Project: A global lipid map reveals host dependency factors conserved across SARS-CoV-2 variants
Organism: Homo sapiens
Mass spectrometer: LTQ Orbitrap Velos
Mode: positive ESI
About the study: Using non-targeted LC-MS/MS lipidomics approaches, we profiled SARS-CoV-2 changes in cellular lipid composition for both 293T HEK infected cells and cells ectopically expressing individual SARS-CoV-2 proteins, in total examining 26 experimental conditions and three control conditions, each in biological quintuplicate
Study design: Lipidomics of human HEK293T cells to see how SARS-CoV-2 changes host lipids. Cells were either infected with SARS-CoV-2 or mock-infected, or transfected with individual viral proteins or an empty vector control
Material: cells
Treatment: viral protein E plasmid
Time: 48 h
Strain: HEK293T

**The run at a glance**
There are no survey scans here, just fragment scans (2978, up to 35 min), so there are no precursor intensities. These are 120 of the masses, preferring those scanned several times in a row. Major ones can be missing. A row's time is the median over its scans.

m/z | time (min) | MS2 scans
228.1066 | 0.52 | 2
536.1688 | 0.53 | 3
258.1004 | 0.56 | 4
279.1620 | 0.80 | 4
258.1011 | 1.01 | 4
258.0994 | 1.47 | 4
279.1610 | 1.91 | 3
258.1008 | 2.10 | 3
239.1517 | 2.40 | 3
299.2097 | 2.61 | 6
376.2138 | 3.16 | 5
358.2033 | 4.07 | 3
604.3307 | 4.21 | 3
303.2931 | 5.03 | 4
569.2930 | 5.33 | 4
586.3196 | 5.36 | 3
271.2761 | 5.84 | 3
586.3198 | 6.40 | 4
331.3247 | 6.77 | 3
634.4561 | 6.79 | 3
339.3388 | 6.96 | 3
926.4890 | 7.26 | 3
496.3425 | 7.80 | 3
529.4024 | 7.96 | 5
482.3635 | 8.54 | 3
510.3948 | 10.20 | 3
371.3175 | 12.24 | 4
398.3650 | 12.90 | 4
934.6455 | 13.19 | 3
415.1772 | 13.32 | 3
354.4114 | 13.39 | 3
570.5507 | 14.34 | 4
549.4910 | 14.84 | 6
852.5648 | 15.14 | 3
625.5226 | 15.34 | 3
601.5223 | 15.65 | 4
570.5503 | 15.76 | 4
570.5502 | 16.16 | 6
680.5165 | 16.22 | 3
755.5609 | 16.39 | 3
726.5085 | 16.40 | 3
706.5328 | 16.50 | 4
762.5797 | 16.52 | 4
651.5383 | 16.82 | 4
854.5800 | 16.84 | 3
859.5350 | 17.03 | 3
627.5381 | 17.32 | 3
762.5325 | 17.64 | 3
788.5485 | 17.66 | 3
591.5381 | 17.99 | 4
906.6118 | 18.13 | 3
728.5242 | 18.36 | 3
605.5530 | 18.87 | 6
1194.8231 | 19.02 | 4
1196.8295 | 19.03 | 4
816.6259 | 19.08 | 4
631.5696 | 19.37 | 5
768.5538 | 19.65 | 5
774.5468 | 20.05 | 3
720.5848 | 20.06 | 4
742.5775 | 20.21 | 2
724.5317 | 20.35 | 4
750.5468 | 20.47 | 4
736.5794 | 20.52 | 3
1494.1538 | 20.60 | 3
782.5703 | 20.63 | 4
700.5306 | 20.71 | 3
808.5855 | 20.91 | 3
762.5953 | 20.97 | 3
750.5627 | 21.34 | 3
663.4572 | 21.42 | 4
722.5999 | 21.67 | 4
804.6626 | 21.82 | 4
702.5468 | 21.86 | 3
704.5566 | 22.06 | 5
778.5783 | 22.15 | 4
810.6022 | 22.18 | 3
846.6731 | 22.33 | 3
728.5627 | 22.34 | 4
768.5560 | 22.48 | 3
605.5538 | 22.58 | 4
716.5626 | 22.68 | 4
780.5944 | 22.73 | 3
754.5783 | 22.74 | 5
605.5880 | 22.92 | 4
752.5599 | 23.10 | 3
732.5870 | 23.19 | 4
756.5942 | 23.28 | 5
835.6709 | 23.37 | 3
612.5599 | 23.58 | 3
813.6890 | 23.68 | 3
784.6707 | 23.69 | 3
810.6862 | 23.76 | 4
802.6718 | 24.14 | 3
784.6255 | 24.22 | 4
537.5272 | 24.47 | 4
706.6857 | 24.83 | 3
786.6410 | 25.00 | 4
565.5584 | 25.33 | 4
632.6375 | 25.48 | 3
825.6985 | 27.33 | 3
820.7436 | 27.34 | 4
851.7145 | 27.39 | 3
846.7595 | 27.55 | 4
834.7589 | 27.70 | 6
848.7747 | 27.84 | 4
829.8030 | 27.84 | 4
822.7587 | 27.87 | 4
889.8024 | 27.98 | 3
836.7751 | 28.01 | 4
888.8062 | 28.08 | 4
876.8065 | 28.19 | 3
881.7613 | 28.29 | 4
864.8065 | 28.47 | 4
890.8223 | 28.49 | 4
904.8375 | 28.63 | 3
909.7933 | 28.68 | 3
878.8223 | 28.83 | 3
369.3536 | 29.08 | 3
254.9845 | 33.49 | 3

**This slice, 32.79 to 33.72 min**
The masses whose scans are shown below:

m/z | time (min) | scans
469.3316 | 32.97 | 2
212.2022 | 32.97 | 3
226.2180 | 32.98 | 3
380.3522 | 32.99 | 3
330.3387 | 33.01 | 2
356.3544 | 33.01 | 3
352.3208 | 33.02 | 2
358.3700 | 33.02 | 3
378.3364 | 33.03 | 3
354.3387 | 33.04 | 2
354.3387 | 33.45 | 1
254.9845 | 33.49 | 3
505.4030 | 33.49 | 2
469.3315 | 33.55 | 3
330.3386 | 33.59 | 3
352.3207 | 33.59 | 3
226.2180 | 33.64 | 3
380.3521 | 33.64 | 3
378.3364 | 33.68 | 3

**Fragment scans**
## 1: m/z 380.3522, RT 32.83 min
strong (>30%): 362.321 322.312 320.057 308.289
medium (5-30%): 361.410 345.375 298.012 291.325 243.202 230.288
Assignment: Tentative composition C22H47NNaO2+. This ion alone may not settle the call.

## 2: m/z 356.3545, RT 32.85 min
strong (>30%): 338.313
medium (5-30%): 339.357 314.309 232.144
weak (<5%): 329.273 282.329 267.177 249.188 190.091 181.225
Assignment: Ion formula C22H46NO2+; adduct and structure open. Some main peaks are unassigned, so the spectrum may be mixed.

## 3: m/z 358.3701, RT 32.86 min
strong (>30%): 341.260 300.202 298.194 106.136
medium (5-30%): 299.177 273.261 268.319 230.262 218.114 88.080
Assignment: Tentative composition C22H48NO2+. Some main peaks are unassigned, so the spectrum may be mixed.

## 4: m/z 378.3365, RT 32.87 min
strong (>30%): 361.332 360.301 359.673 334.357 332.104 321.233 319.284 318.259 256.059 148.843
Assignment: Tentative composition C22H45NNaO2+. This ion alone may not settle the call. Some main peaks are unassigned, so the spectrum may be mixed.

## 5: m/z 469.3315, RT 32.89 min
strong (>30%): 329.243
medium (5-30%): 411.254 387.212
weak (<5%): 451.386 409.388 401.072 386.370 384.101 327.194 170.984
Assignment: Tentative composition C28H46NaO4+. This scan alone may not settle the call.

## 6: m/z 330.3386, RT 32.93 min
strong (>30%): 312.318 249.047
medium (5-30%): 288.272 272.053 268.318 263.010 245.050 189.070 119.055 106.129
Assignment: Ion formula C20H44NO2+; adduct and structure open. Some main peaks are unassigned, so the spectrum may be mixed.

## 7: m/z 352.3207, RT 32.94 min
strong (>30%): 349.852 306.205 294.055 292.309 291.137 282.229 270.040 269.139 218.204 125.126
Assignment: Tentative composition C20H43NNaO2+. This ion alone may not settle the call. Some main peaks are unassigned, so the spectrum may be mixed.

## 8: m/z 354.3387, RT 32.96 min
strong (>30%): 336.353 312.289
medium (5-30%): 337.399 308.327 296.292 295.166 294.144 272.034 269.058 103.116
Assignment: Tentative composition C22H44NO2+. This scan alone may not settle the call. Some main peaks are unassigned, so the spectrum may be mixed.

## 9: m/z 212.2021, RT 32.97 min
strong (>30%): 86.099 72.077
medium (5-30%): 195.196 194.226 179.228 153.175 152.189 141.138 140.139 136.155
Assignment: Tentative composition C13H26NO+. Some main peaks are unassigned, so the spectrum may be mixed.

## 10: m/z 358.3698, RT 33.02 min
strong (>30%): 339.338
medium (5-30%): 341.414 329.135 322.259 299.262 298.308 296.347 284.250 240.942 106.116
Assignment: Tentative composition C22H48NO2+.

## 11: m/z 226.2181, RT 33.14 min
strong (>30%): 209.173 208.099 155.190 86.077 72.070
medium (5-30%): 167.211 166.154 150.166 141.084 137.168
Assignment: Tentative composition C14H28NO+. This scan alone may not settle the call. Some main peaks are unassigned, so the spectrum may be mixed.

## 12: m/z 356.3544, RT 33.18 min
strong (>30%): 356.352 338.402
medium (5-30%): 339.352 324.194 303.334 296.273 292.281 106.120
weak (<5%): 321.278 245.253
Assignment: Tentative composition C22H46NO2+. Some main peaks are unassigned, so the spectrum may be mixed.

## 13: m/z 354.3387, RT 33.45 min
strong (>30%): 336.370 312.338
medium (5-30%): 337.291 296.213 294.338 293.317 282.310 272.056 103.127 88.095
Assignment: Tentative composition C22H44NO2+. This scan alone may not settle the call. Some main peaks are unassigned, so the spectrum may be mixed.

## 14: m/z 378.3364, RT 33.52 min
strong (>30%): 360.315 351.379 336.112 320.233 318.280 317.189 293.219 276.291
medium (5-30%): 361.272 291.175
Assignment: Ion formula C22H45NNaO2+; adduct and structure open. This ion alone may not settle the call. Some main peaks are unassigned, so the spectrum may be mixed.

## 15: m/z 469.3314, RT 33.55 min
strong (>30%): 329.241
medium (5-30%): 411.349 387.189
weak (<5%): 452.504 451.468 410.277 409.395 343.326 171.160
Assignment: Tentative composition C28H46NaO4+. This scan alone may not settle the call. Some main peaks are unassigned, so the spectrum may be mixed.

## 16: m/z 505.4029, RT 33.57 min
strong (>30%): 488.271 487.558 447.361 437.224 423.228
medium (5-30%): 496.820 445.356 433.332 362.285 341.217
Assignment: Tentative composition C30H53N2O4+. This scan alone may not settle the call. Some main peaks are unassigned, so the spectrum may be mixed.

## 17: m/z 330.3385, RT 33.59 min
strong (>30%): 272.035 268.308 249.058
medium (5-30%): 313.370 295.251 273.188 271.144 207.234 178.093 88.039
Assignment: Tentative composition C20H44NO2+. Some main peaks are unassigned, so the spectrum may be mixed.

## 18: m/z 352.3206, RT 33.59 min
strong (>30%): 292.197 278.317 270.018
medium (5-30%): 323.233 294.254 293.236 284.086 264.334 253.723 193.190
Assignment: Tentative composition C20H43NNaO2+. This ion alone may not settle the call. Some main peaks are unassigned, so the spectrum may be mixed.

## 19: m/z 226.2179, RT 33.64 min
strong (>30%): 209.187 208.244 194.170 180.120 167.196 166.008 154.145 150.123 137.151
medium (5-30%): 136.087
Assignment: Tentative composition C14H28NO+. This scan alone may not settle the call. Some main peaks are unassigned, so the spectrum may be mixed.

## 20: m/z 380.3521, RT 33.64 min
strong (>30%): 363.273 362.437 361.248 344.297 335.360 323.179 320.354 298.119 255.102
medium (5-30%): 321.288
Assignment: Tentative composition C22H47NNaO2+. This ion alone may not settle the call. Some main peaks are unassigned, so the spectrum may be mixed.

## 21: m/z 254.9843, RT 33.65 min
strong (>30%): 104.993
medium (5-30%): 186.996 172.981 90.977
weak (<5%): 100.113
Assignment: Reads as salt cluster ion (C5H7O6Na4+).

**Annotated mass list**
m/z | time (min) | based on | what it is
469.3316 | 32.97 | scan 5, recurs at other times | tentatively C28H46NaO4+ (perhaps background, or a peak's tail)
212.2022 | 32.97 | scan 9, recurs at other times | tentatively C13H26NO+ (the spectrum may be mixed) (perhaps background, or a peak's tail)
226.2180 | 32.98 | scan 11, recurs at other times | tentatively C14H28NO+ (the spectrum may be mixed) (perhaps background, or a peak's tail)
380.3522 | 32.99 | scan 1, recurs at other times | tentatively C22H47NNaO2+ (perhaps background, or a peak's tail)
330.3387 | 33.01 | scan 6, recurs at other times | probably C20H44NO2+ (the spectrum may be mixed) (perhaps background, or a peak's tail)
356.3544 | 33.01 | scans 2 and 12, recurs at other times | probably C22H46NO2+ (the spectrum may be mixed) (perhaps background, or a peak's tail)
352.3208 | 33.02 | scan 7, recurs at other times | tentatively C20H43NNaO2+ (the spectrum may be mixed) (perhaps background, or a peak's tail)
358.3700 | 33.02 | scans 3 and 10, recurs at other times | tentatively C22H48NO2+ (the spectrum may be mixed) (perhaps background, or a peak's tail)
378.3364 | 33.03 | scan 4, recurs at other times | tentatively C22H45NNaO2+ (the spectrum may be mixed) (perhaps background, or a peak's tail)
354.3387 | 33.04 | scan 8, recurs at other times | tentatively C22H44NO2+ (the spectrum may be mixed) (perhaps background, or a peak's tail)
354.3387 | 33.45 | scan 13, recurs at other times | tentatively C22H44NO2+ (the spectrum may be mixed) (perhaps background, or a peak's tail)
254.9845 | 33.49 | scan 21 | probably a salt cluster ion
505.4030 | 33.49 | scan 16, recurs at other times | tentatively C30H53N2O4+ (the spectrum may be mixed) (perhaps background, or a peak's tail)
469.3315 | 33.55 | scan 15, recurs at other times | tentatively C28H46NaO4+ (the spectrum may be mixed) (perhaps background, or a peak's tail)
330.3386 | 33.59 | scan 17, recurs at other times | tentatively C20H44NO2+ (the spectrum may be mixed) (perhaps background, or a peak's tail)
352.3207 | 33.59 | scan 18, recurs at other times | tentatively C20H43NNaO2+ (the spectrum may be mixed) (perhaps background, or a peak's tail)
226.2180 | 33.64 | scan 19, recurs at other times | tentatively C14H28NO+ (the spectrum may be mixed) (perhaps background, or a peak's tail)
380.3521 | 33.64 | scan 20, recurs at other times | tentatively C22H47NNaO2+ (the spectrum may be mixed) (perhaps background, or a peak's tail)
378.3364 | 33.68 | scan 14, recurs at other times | probably C22H45NNaO2+ (the spectrum may be mixed) (perhaps background, or a peak's tail)